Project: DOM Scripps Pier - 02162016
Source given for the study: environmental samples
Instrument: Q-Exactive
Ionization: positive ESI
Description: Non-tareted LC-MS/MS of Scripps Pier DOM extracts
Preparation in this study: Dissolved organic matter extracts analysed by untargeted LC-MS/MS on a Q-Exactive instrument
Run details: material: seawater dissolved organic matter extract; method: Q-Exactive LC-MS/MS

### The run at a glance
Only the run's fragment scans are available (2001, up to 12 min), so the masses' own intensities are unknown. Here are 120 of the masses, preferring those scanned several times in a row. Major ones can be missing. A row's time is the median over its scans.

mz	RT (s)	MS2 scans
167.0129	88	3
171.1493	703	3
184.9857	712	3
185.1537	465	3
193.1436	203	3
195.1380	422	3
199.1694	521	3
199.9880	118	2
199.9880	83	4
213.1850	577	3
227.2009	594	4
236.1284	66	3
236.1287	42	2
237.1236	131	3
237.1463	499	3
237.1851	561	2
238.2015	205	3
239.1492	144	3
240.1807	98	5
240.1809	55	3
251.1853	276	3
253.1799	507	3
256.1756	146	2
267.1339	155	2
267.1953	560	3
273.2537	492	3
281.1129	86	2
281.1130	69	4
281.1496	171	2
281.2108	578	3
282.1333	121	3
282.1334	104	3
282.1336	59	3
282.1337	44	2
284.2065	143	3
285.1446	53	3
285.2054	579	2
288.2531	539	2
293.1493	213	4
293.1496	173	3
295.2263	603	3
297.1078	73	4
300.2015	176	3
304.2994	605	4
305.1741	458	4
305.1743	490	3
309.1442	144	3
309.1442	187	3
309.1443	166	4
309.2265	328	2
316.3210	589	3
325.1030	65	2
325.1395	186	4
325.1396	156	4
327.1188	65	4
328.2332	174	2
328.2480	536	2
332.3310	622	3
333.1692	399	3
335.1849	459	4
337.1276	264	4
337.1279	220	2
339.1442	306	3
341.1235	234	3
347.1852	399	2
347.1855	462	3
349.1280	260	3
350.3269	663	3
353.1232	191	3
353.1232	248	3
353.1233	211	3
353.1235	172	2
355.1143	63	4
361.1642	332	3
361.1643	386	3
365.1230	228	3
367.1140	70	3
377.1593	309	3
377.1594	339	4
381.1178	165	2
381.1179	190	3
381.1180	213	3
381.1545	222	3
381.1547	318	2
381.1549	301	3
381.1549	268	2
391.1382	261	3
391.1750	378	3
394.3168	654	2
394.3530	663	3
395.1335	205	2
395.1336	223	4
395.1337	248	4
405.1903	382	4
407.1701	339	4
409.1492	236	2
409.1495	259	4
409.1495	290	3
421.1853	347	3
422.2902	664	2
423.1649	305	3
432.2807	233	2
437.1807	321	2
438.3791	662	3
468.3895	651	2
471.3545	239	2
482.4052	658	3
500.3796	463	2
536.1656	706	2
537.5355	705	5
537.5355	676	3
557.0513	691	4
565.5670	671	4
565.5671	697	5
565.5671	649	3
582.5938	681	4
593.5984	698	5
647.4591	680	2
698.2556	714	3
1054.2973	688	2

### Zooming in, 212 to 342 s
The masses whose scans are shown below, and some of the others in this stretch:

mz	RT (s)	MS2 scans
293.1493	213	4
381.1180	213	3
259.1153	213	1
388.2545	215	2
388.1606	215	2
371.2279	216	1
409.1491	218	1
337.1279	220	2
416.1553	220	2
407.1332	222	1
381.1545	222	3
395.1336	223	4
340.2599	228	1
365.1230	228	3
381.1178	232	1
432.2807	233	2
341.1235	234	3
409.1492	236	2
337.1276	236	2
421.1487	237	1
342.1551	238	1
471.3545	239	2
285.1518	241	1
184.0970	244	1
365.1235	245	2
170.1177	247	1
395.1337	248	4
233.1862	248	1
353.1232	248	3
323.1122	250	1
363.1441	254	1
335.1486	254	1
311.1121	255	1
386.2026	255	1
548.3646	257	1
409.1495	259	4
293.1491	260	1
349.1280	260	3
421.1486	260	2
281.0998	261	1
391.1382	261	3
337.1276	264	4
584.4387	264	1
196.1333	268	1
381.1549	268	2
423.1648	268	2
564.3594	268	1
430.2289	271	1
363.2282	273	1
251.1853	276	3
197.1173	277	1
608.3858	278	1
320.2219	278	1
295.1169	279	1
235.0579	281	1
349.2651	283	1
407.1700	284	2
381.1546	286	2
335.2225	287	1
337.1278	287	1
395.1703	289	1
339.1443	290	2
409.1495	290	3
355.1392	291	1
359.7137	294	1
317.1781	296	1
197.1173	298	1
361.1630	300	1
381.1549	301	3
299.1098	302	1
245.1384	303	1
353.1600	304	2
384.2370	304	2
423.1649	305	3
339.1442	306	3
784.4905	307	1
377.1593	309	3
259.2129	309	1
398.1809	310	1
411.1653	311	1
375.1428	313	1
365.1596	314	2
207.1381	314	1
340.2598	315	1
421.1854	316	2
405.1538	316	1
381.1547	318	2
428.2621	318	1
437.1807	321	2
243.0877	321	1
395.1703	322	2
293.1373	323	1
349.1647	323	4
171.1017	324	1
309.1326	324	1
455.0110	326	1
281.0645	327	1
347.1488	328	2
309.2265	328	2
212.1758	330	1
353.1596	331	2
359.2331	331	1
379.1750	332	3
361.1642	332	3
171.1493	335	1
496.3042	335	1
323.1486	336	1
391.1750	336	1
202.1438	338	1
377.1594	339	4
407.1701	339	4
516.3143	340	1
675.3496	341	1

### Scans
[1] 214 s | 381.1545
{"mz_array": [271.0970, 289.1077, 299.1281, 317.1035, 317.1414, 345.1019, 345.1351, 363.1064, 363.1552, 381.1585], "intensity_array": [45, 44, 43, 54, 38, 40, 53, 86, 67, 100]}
No annotation.

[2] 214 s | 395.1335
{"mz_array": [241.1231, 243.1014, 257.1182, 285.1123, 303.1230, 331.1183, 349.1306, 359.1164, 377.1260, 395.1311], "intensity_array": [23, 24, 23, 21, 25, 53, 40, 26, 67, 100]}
Neutral losses: CH2O2 + H2O to 331.1183. Ranked ion formulas (unconfirmed): C20H19N4O5+ 0.11.

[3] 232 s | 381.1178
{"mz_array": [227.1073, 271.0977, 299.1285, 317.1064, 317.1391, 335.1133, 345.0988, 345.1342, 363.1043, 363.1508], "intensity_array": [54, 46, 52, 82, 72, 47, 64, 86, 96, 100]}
Neutral losses: CH2O2 to 335.1133.

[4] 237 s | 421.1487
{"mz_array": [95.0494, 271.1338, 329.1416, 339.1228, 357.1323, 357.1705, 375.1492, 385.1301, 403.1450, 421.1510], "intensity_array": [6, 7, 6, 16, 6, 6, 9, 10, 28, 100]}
Best ion formula, uncertain: C21H25O9+.

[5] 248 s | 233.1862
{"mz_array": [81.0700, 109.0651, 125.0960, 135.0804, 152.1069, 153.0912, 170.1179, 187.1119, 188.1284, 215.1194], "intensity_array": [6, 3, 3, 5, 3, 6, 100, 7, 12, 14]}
Ion C11H25N2O3+, likely [M+NH4]+ of C11H21NO3; structure open.
Assigned peaks:
- m/z 81.0700 C6H9+
- m/z 170.1179 C9H16NO2+
- m/z 188.1284 C9H18NO3+ loss of C2H7N
Candidates for C11H21NO3 [M+NH4]+, with the chance of each:
- ethyl 9-amino-9-oxononanoate, CCOC(=O)CCCCCCCC(N)=O 0.11
- other 0.89

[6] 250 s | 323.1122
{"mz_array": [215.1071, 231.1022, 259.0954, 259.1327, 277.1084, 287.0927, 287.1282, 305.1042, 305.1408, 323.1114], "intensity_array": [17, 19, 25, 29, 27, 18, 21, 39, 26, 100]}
Neutral losses: CH2O2 + H2O to 259.0954.

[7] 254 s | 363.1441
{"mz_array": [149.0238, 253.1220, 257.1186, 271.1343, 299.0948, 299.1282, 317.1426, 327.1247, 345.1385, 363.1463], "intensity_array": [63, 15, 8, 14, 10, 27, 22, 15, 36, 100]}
Ion C19H23O7+, likely [M+H]+ of C19H22O7; structure open.
Assigned peaks:
- m/z 149.0238 C8H5O3+
- m/z 253.1220 C17H17O2+ loss of C2H6O5
- m/z 257.1186 C16H17O3+ loss of C3H6O4
- m/z 271.1343 C17H19O3+ loss of C2H4O4
- m/z 299.1282 C18H19O4+ loss of CH2O2 + H2O
- m/z 327.1247 C19H19O5+ loss of 2 H2O
- m/z 363.1463 precursor
Candidates for C19H22O7 [M+H]+, with the chance of each:
- Nagilactone C, CC(C)c1oc(=O)cc2c1C(O)C1OC(=O)C3(C)C(O)C4OC4C2(C)C13 0.20
- CC(CO)C1OC(=O)C=C2C3(C)CC4OC4C4(C)C(=O)OC(C34)C3OC213 0.04
- Diosbulbin C, CC12CC(c3ccoc3)OC13CC(OC3=O)C1C(C(=O)O)CC(O)CC12 0.03
- other 0.73

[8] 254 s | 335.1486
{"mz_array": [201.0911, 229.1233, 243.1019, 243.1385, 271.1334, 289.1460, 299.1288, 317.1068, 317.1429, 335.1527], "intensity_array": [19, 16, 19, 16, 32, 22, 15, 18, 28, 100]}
Neutral losses: 2 H2O to 299.1288, CH2O2 + H2O to 271.1334.

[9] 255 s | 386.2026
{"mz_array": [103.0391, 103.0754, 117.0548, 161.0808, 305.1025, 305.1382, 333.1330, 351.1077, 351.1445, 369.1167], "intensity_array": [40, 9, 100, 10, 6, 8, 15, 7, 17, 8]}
[M+NH4]+ of C15H28O10; a weak lead is COC(=O)COCCOCCOCCOCCOCCOCC(=O)O or something close to it.
Assigned peaks:
- m/z 103.0391 C4H7O3+
- m/z 103.0754 C5H11O2+
- m/z 117.0548 C5H9O3+
- m/z 161.0808 C7H13O4+
Candidates for C15H28O10 [M+NH4]+, with the chance of each:
- COC(=O)COCCOCCOCCOCCOCCOCC(=O)O 0.25
- other 0.75

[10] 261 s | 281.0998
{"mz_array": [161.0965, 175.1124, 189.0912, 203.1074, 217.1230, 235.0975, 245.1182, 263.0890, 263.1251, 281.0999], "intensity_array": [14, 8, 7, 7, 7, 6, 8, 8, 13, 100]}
Best ion formula, uncertain: C12H18NaO6+.
Assigned peaks:
- m/z 161.0965 C11H13O+
- m/z 189.0912 C12H13O2+
- m/z 263.0890 C12H16NaO5+ loss of H2O
- m/z 281.0999 precursor

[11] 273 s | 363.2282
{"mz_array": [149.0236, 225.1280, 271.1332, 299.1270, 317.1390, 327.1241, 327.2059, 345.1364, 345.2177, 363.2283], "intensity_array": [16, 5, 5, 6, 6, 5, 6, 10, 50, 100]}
Best ion formula, uncertain: C20H31N2O4+.
Assigned peaks:
- m/z 149.0236 C8H5O3+
- m/z 271.1332 C17H19O3+
- m/z 327.2059 C20H27N2O2+ loss of 2 H2O
- m/z 345.2177 C20H29N2O3+ loss of H2O
- m/z 363.2283 precursor

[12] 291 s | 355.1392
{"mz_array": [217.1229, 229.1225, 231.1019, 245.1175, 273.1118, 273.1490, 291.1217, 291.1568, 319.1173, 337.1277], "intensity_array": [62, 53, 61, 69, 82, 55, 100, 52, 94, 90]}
Neutral losses: 2 H2O to 319.1173.

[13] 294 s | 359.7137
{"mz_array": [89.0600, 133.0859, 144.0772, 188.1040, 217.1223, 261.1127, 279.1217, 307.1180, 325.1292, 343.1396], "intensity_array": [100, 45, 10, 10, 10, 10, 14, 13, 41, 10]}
By mass alone: 144.0772 C5H10N3O2+, 133.0859 C6H13O3+, 89.0600 C4H9O2+. Possible markers: 133.0859 (polyethylene glycol unit), 89.0600 (polyethylene glycol unit).

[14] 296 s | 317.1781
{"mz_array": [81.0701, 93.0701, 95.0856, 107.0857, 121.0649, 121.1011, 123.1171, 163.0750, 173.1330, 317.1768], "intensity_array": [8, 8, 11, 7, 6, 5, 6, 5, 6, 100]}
By mass alone: 173.1330 C13H17+, 123.1171 C9H15+, 121.1011 C9H13+, 107.0857 C8H11+, 95.0856 C7H11+, 93.0701 C7H9+, 81.0701 C6H9+. Ranked ion formulas (unconfirmed): C16H29O4S+ 0.27.

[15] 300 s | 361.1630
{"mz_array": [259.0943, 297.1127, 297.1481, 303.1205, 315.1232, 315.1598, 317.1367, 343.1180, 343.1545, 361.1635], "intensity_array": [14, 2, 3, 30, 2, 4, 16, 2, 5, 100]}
Best ion formula, uncertain: C20H25O6+. May be an in-source fragment.

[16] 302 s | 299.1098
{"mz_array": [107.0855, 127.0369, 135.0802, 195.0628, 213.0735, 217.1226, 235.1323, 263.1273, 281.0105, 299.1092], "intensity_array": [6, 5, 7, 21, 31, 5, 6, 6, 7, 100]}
[M+Na]+ of C12H20O7; a weak lead is 3R-[3R-(3R-Hydroxybutyryloxy)-butyryloxy)buteric acid, CC(O)CC(=O)OC(C)CC(=O)OC(C)CC(=O)O or something close to it.
Assigned peaks:
- m/z 107.0855 C8H11+ loss of C4H9NaO7
- m/z 127.0369 C4H8NaO3+ loss of C8H12O4
- m/z 135.0802 C9H11O+
- m/z 195.0628 C8H12NaO4+ loss of C4H8O3
- m/z 213.0735 C8H14NaO5+ loss of C4H6O2
- m/z 299.1092 precursor
Candidates for C12H20O7 [M+Na]+, with the chance of each:
- 3R-[3R-(3R-Hydroxybutyryloxy)-butyryloxy)buteric acid, CC(O)CC(=O)OC(C)CC(=O)OC(C)CC(=O)O 0.22
- other 0.78

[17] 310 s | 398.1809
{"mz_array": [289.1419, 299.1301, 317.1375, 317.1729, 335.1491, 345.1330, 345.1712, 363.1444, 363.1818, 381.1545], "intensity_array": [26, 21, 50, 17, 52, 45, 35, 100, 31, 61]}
Ion C19H28NO8+, likely [M+NH4]+ of C19H24O8; structure open.
Assigned peaks:
- m/z 335.1491 C18H23O6+ loss of CH5NO2
- m/z 345.1330 C19H21O6+ loss of 2 H2O + NH3
- m/z 363.1444 C19H23O7+ loss of H2O + NH3
- m/z 381.1545 C19H25O8+ loss of NH3

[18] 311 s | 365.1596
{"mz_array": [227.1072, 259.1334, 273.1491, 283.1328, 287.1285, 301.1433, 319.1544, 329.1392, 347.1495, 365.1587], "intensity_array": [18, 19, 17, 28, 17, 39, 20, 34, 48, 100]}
Ion formula C19H25O7+; adduct and structure open.
Assigned peaks:
- m/z 227.1072 C15H15O2+ loss of C4H10O5
- m/z 259.1334 C16H19O3+ loss of C3H6O4
- m/z 273.1491 C17H21O3+ loss of C2H4O4
- m/z 283.1328 C18H19O3+
- m/z 287.1285 C17H19O4+ loss of C2H6O3
- m/z 301.1433 C18H21O4+ loss of CH2O2 + H2O
- m/z 319.1544 C18H23O5+ loss of CH2O2
- m/z 329.1392 C19H21O5+ loss of 2 H2O
- m/z 347.1495 C19H23O6+ loss of H2O
- m/z 365.1587 precursor

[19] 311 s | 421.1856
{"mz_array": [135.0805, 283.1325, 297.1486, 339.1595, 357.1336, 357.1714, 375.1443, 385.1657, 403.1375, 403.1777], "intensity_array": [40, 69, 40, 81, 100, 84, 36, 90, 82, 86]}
Ion C22H29O8+, likely [M+H]+ of C22H28O8; structure open.
Assigned peaks:
- m/z 135.0805 C9H11O+
- m/z 283.1325 C18H19O3+ loss of C4H10O5
- m/z 297.1486 C19H21O3+ loss of C3H8O5
- m/z 339.1595 C21H23O4+
- m/z 357.1336 C20H21O6+
- m/z 357.1714 C21H25O5+ loss of CH2O2 + H2O
- m/z 375.1443 C20H23O7+ loss of C2H6O
- m/z 385.1657 C22H25O6+ loss of 2 H2O

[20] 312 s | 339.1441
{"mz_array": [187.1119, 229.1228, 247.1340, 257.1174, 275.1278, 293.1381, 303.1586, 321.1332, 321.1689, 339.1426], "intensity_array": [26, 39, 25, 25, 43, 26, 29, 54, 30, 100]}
Ion C17H23O7+, likely [M+H]+ of C17H22O7; structure open.
Assigned peaks:
- m/z 187.1119 C13H15O+ loss of C4H8O6
- m/z 229.1228 C15H17O2+ loss of C2H6O5
- m/z 247.1340 C15H19O3+ loss of C2H4O4
- m/z 257.1174 C16H17O3+
- m/z 275.1278 C16H19O4+ loss of CH2O2 + H2O
- m/z 293.1381 C16H21O5+ loss of CH2O2
- m/z 321.1332 C17H21O6+ loss of H2O
- m/z 339.1426 precursor

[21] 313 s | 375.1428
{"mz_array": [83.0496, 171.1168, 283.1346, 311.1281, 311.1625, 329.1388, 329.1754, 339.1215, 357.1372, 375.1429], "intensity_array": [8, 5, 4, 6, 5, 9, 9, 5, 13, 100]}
Ion formula C18H24NaO7+; adduct and structure open. This ion alone may not settle the call.

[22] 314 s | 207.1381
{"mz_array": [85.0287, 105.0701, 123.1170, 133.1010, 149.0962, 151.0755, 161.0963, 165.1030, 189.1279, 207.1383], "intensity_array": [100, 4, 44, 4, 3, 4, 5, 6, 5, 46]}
Ion formula C13H19O2+; adduct and structure open.
Assigned peaks:
- m/z 85.0287 C4H5O2+ loss of C9H14
- m/z 123.1170 C9H15+ loss of C4H4O2
- m/z 151.0755 C9H11O2+ loss of C4H8
- m/z 161.0963 C11H13O+ loss of C2H6O
- m/z 189.1279 C13H17O+ loss of H2O
- m/z 207.1383 precursor

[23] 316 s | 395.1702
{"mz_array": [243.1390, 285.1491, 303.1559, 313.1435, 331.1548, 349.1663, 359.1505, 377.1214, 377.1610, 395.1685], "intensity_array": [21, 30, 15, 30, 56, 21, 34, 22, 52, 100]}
Ion C20H27O8+, likely [M+H]+ of C20H26O8; structure open. Likely class: Prenol lipids.
Assigned peaks:
- m/z 243.1390 C16H19O2+ loss of C4H8O6
- m/z 285.1491 C18H21O3+ loss of C2H6O5
- m/z 313.1435 C19H21O4+
- m/z 331.1548 C19H23O5+ loss of CH2O2 + H2O
- m/z 349.1663 C19H25O6+ loss of CH2O2
- m/z 359.1505 C20H23O6+ loss of 2 H2O
- m/z 377.1610 C20H25O7+ loss of H2O
- m/z 395.1685 precursor

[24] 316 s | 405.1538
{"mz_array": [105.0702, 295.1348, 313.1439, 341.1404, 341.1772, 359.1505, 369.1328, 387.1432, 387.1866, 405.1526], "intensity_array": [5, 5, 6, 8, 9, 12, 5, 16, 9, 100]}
Neutral losses: H2O to 387.1432, 2 H2O to 369.1328. By mass alone: 105.0702 C8H9+.

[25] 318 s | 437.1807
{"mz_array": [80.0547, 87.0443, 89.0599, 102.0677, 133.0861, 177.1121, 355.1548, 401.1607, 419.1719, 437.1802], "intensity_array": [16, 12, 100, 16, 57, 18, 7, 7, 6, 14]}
Best ion formula, uncertain: C22H29O9+.
Assigned peaks:
- m/z 87.0443 C4H7O2+
- m/z 89.0599 C4H9O2+
- m/z 133.0861 C6H13O3+
- m/z 177.1121 C8H17O4+
- m/z 355.1548 C21H23O5+
- m/z 401.1607 C22H25O7+ loss of 2 H2O
- m/z 419.1719 C22H27O8+ loss of H2O
- m/z 437.1802 precursor

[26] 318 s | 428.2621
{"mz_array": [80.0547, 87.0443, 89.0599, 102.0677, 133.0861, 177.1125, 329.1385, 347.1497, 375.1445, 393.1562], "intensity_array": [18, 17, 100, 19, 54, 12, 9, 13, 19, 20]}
By mass alone: 133.0861 C6H13O3+, 89.0599 C4H9O2+, 87.0443 C4H7O2+. Possible markers: 133.0861 (polyethylene glycol unit), 89.0599 (polyethylene glycol unit).

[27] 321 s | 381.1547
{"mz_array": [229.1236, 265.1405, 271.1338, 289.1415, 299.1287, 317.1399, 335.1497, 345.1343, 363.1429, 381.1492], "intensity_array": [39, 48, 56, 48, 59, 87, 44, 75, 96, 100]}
Ion C19H25O8+, likely [M+H]+ of C19H24O8; structure open.
Assigned peaks:
- m/z 229.1236 C15H17O2+ loss of C4H8O6
- m/z 271.1338 C17H19O3+ loss of C2H6O5
- m/z 299.1287 C18H19O4+
- m/z 317.1399 C18H21O5+ loss of CH2O2 + H2O
- m/z 335.1497 C18H23O6+ loss of CH2O2
- m/z 345.1343 C19H21O6+ loss of 2 H2O
- m/z 363.1429 C19H23O7+ loss of H2O

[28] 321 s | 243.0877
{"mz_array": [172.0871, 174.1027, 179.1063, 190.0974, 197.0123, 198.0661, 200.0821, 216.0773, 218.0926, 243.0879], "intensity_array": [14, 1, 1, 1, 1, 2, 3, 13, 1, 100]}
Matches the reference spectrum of lumichrome. Formula C12H10N4O2, ion [M+H]+, structure Cc1cc2nc3nc(O)nc(O)c3nc2cc1C. Class: Organoheterocyclic compounds / Pteridines and derivatives.
Assigned peaks:
- m/z 172.0871 C10H10N3+ loss of C2HNO2
- m/z 198.0661 C11H8N3O+ loss of CH3NO
- m/z 200.0821 C11H10N3O+ loss of HNCO
- m/z 216.0773 C11H10N3O2+ loss of HCN
- m/z 243.0879 precursor

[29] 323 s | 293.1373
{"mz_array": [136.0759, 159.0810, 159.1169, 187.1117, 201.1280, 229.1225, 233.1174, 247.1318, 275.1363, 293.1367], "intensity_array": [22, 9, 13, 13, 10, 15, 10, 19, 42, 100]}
Neutral losses: CH2O2 to 247.1318, C2H4O2 to 233.1174, CH2O2 + H2O to 229.1225. By mass alone: 159.1169 C12H15+, 136.0759 C8H10NO+. Possible markers: 136.0759 (tyrosine immonium).

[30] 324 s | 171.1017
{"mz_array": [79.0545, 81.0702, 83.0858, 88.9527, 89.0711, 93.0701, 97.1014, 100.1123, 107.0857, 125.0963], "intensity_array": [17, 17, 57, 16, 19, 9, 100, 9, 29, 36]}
Ion formula C9H15O3+; adduct and structure open.
Assigned peaks:
- m/z 79.0545 C6H7+ loss of C3H8O3
- m/z 81.0702 C6H9+ loss of C3H6O3
- m/z 83.0858 C6H11+ loss of C3H4O3
- m/z 93.0701 C7H9+ loss of C2H6O3
- m/z 97.1014 C7H13+ loss of C2H2O3
- m/z 107.0857 C8H11+ loss of CH2O2 + H2O
- m/z 125.0963 C8H13O+ loss of CH2O2

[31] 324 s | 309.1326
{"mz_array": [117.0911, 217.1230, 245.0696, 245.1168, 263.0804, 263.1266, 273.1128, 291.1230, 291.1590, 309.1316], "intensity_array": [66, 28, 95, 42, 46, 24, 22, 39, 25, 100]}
Neutral losses: H2O to 291.1230, 2 H2O to 273.1128, CH2O2 to 263.1266, CH2O2 + H2O to 245.1168. By mass alone: 117.0911 C6H13O2+. Ranked ion formulas (unconfirmed): C15H18N4NaO2+ 0.11.

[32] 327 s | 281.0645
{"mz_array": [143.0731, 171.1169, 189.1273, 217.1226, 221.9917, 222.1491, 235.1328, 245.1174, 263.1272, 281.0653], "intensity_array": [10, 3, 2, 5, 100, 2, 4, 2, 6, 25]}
Ion formula C13H18BrN2+; adduct and structure open.
Assigned peaks:
- m/z 221.9917 C10H9BrN+ loss of C3H9N
- m/z 281.0653 precursor
Candidates for C13H18BrN2 [M]+, with the chance of each:
- 2-(5-bromo-1H-indol-3-yl)ethyl-trimethylazanium, C[N+](C)(C)CCc1c[nH]c2ccc(Br)cc12 0.07
- C[N+](C)(C)CCc1c[nH]c2cc(Br)ccc12 (in silico) 0.06
- other 0.87

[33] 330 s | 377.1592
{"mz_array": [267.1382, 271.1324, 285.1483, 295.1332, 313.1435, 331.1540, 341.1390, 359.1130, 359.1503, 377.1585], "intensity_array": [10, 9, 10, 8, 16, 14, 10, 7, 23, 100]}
Ion formula C20H25O7+; adduct and structure open.
Assigned peaks:
- m/z 267.1382 C18H19O2+ loss of C2H6O5
- m/z 271.1324 C17H19O3+ loss of C3H6O4
- m/z 285.1483 C18H21O3+ loss of C2H4O4
- m/z 295.1332 C19H19O3+
- m/z 313.1435 C19H21O4+ loss of CH2O2 + H2O
- m/z 331.1540 C19H23O5+ loss of CH2O2
- m/z 341.1390 C20H21O5+ loss of 2 H2O
- m/z 359.1503 C20H23O6+ loss of H2O
- m/z 377.1585 precursor

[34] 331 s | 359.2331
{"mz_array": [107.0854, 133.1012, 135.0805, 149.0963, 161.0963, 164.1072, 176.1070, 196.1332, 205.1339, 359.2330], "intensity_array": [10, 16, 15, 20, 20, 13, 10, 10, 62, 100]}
Ion formula C21H31N2O3+; adduct and structure open.
Assigned peaks:
- m/z 107.0854 C8H11+
- m/z 133.1012 C10H13+
- m/z 135.0805 C9H11O+
- m/z 149.0963 C10H13O+
- m/z 161.0963 C11H13O+ loss of C10H18N2O2
- m/z 164.1072 C10H14NO+ loss of C11H17NO2
- m/z 176.1070 C11H14NO+ loss of C10H17NO2
- m/z 196.1332 C11H18NO2+ loss of C10H13NO
- m/z 205.1339 C12H17N2O+ loss of C9H14O2
- m/z 359.2330 precursor

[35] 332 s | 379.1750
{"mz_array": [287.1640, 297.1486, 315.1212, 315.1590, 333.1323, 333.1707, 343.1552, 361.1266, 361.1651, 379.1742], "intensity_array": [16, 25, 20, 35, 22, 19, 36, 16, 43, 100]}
Ion C20H27O7+, likely [M+H]+ of C20H26O7; structure open.
Assigned peaks:
- m/z 287.1640 C18H23O3+ loss of C2H4O4
- m/z 297.1486 C19H21O3+
- m/z 315.1590 C19H23O4+ loss of CH2O2 + H2O
- m/z 333.1707 C19H25O5+ loss of CH2O2
- m/z 343.1552 C20H23O5+ loss of 2 H2O
- m/z 361.1651 C20H25O6+ loss of H2O
- m/z 379.1742 precursor

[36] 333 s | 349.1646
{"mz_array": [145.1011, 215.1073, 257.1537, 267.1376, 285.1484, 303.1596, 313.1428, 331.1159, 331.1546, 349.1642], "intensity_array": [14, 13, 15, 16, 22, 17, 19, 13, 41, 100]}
Ion C19H25O6+, likely [M+H]+ of C19H24O6; structure open.
Assigned peaks:
- m/z 145.1011 C11H13+
- m/z 215.1073 C14H15O2+ loss of C5H10O4
- m/z 257.1537 C17H21O2+ loss of C2H4O4
- m/z 267.1376 C18H19O2+
- m/z 285.1484 C18H21O3+ loss of CH2O2 + H2O
- m/z 303.1596 C18H23O4+ loss of CH2O2
- m/z 313.1428 C19H21O4+ loss of 2 H2O
- m/z 331.1546 C19H23O5+ loss of H2O
- m/z 349.1642 precursor

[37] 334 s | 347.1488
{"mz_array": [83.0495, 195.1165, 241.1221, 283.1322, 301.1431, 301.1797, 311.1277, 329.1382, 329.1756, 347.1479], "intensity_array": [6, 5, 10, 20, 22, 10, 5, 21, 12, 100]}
Ion formula C19H23O6+; adduct and structure open.
Assigned peaks:
- m/z 83.0495 C5H7O+
- m/z 195.1165 C15H15+ loss of C4H8O6
- m/z 241.1221 C16H17O2+ loss of C3H6O4
- m/z 283.1322 C18H19O3+ loss of CH2O2 + H2O
- m/z 301.1431 C18H21O4+ loss of CH2O2
- m/z 311.1277 C19H19O4+ loss of 2 H2O
- m/z 329.1382 C19H21O5+ loss of H2O
- m/z 347.1479 precursor

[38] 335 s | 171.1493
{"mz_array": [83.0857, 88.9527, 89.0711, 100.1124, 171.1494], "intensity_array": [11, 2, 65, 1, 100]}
Ion C9H19N2O+, likely [M+H]+ of C9H18N2O; structure open.
Assigned peaks:
- m/z 83.0857 C6H11+ loss of C3H8N2O
- m/z 89.0711 C3H9N2O+ loss of C6H10
- m/z 171.1494 precursor
Candidates for C9H18N2O [M+H]+, with the chance of each:
- 2-amino-N-cyclohexylpropanamide, CC(N)C(=O)NC1CCCCC1 0.08
- 2-(methylamino)-N-(1-methylcyclopentyl)acetamide, CNCC(=O)NC1(C)CCCC1 0.04
- 1-Cyclohexyl-3-ethylurea, CCNC(=O)NC1CCCCC1 0.04
- other 0.84

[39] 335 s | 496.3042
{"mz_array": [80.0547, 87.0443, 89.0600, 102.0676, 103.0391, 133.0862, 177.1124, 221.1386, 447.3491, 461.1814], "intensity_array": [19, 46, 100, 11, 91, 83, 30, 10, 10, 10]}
By mass alone: 133.0862 C6H13O3+, 103.0391 C4H7O3+, 89.0600 C4H9O2+, 87.0443 C4H7O2+. Possible markers: 133.0862 (polyethylene glycol unit), 89.0600 (polyethylene glycol unit).

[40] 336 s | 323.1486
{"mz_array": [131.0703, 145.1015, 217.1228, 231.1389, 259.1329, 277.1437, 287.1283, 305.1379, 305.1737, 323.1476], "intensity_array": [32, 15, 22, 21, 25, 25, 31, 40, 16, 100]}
Ion C17H23O6+, likely [M+H]+ of C17H22O6; structure open.
Assigned peaks:
- m/z 131.0703 C6H11O3+ loss of C11H12O3
- m/z 145.1015 C11H13+ loss of C6H10O6
- m/z 217.1228 C14H17O2+ loss of C3H6O4
- m/z 231.1389 C15H19O2+ loss of C2H4O4
- m/z 259.1329 C16H19O3+ loss of CH2O2 + H2O
- m/z 277.1437 C16H21O4+ loss of CH2O2
- m/z 287.1283 C17H19O4+ loss of 2 H2O
- m/z 305.1379 C17H21O5+ loss of H2O
- m/z 323.1476 precursor
Candidates for C17H22O6 [M+H]+, with the chance of each:
- CC(C)(C)C12CC3OC(=O)C4(CCCC34C13COC(=O)C3O)O2 0.06
- Cochliospicin A, CCC1(C)C(=O)C2=C(C(=O)C13CC(O)C(=O)O3)C(C)C(C)OC2 0.06
- other 0.88

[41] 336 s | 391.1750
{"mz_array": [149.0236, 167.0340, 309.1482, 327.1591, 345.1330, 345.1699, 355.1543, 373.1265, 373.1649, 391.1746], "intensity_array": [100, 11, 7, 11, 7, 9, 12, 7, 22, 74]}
Ion C21H27O7+, likely [M+H]+ of C21H26O7; structure open.
Assigned peaks:
- m/z 149.0236 C8H5O3+
- m/z 167.0340 C8H7O4+
- m/z 309.1482 C20H21O3+
- m/z 327.1591 C20H23O4+ loss of CH2O2 + H2O
- m/z 345.1330 C19H21O6+ loss of C2H6O
- m/z 345.1699 C20H25O5+ loss of CH2O2
- m/z 355.1543 C21H23O5+ loss of 2 H2O
- m/z 373.1649 C21H25O6+ loss of H2O
- m/z 391.1746 precursor
Candidates for C21H26O7 [M+H]+, with the chance of each:
- Salvinorin B, COC(=O)C1CC(O)C(=O)C2C1(C)CCC1C(=O)OC(c3ccoc3)CC12C 0.24
- C=C1CC23CC1(O)CCC2C12C=COC(O1)C(C)(C(=O)OC)C2C3C(=O)OC 0.10
- CCOC(=O)C1CC(O)CC2C1C1CC3(OC(c4ccoc4)CC23C)C(=O)O1 0.06
- other 0.60

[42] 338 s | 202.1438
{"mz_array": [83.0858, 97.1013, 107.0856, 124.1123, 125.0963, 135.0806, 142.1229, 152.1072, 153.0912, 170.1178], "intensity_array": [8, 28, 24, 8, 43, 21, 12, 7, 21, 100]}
Ion formula C10H20NO3+; adduct and structure open. Likely class: Fatty Acyls.
Assigned peaks:
- m/z 83.0858 C6H11+ loss of C4H9NO3
- m/z 97.1013 C7H13+ loss of C3H7NO3
- m/z 107.0856 C8H11+
- m/z 124.1123 C8H14N+ loss of C2H6O3
- m/z 125.0963 C8H13O+ loss of C2H7NO2
- m/z 135.0806 C9H11O+
- m/z 142.1229 C8H16NO+ loss of C2H4O2
- m/z 152.1072 C9H14NO+
- m/z 153.0912 C9H13O2+
- m/z 170.1178 C9H16NO2+ loss of CH4O

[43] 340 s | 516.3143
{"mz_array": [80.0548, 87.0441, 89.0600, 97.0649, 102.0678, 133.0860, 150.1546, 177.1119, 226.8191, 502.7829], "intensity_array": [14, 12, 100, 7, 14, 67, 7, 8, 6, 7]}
By mass alone: 133.0860 C6H13O3+, 97.0649 C6H9O+, 89.0600 C4H9O2+, 87.0441 C4H7O2+. Possible markers: 133.0860 (polyethylene glycol unit), 89.0600 (polyethylene glycol unit).

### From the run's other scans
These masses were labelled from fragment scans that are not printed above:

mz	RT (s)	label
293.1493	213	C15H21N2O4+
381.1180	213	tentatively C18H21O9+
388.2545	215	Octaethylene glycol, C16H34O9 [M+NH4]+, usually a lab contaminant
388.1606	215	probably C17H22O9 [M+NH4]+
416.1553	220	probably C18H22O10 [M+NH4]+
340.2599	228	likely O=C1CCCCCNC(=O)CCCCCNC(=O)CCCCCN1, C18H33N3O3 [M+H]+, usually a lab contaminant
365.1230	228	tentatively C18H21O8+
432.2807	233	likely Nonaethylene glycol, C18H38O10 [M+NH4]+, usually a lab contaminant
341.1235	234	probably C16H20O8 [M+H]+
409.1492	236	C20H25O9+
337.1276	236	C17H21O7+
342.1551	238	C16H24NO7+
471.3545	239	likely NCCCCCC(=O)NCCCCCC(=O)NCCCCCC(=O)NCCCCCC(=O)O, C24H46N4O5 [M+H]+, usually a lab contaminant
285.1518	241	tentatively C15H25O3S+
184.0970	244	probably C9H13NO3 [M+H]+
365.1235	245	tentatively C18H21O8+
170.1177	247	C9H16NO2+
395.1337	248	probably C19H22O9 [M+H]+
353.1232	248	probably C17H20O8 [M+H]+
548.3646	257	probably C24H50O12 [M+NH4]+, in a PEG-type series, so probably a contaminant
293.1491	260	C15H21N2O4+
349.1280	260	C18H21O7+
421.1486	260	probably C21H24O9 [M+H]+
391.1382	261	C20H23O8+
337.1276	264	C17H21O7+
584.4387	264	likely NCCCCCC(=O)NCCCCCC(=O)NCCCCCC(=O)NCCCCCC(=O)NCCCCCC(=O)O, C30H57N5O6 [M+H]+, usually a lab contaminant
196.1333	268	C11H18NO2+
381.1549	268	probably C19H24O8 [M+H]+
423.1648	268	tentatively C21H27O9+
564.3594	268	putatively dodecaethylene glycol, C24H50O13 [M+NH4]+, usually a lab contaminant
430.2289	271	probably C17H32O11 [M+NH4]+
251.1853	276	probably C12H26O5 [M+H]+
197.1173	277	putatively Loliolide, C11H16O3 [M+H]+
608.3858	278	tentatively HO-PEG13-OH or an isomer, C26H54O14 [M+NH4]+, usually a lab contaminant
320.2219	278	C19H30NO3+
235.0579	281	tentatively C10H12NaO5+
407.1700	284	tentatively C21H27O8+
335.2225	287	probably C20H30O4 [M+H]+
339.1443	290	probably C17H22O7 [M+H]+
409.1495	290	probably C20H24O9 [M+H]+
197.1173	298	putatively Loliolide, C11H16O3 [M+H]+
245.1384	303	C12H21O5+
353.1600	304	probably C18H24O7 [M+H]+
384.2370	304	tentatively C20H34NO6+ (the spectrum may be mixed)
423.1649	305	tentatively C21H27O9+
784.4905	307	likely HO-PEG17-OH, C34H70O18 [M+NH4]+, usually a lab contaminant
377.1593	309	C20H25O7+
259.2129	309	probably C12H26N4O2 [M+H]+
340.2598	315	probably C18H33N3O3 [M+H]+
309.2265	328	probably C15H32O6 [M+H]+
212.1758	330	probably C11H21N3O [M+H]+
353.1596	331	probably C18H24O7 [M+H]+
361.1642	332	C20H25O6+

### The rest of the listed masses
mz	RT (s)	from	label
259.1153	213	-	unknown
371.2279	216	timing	probably [M+H]+ of the molecule that gives 388.2545 (Octaethylene glycol), usually a lab contaminant
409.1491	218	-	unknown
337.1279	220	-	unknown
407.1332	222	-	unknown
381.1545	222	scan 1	unknown
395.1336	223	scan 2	unknown
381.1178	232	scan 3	unknown
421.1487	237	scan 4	tentatively C21H25O9+
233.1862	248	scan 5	probably C11H21NO3 [M+NH4]+
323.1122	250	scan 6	unknown
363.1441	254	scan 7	probably C19H22O7 [M+H]+
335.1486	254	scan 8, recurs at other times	unknown (perhaps background, or a peak's tail)
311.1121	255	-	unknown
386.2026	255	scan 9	tentatively COC(=O)COCCOCCOCCOCCOCCOCC(=O)O or an isomer, C15H28O10 [M+NH4]+, usually a lab contaminant
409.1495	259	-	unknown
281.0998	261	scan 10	tentatively C12H18NaO6+
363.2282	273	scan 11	tentatively C20H31N2O4+
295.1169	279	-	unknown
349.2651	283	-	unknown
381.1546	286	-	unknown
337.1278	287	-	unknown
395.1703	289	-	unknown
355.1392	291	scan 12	unknown
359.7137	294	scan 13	unknown
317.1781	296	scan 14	unknown
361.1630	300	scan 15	tentatively C20H25O6+
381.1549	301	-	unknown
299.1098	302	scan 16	tentatively 3R-[3R-(3R-Hydroxybutyryloxy)-butyryloxy)buteric acid or an isomer, C12H20O7 [M+Na]+
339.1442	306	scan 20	probably C17H22O7 [M+H]+
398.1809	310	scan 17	probably C19H24O8 [M+NH4]+
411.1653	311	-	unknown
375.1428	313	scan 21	probably C18H24NaO7+
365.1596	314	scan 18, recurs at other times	C19H25O7+ (perhaps background, or a peak's tail)
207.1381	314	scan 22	C13H19O2+
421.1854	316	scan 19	probably C22H28O8 [M+H]+
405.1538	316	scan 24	unknown
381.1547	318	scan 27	probably C19H24O8 [M+H]+
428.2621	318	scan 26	unknown
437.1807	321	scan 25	tentatively C22H29O9+
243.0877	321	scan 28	putatively lumichrome, C12H10N4O2 [M+H]+
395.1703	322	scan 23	probably C20H26O8 [M+H]+
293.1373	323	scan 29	unknown
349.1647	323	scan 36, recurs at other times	probably C19H24O6 [M+H]+ (perhaps background, or a peak's tail)
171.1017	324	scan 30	C9H15O3+
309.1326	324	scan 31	unknown
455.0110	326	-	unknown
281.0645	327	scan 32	C13H18BrN2+
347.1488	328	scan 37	C19H23O6+
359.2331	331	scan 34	C21H31N2O3+
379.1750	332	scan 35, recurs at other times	probably C20H26O7 [M+H]+ (perhaps background, or a peak's tail)
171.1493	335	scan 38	probably C9H18N2O [M+H]+
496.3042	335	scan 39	unknown
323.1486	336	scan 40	probably C17H22O6 [M+H]+
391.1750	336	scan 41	probably C21H26O7 [M+H]+
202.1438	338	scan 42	C10H20NO3+
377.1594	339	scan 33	C20H25O7+
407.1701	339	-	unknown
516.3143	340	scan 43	unknown
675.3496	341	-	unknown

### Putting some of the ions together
- At 215 s, 2 masses probably come from one molecule, Octaethylene glycol (C16H34O9), usually a lab contaminant: 388.2545 [M+NH4]+ and 371.2279 [M+H]+.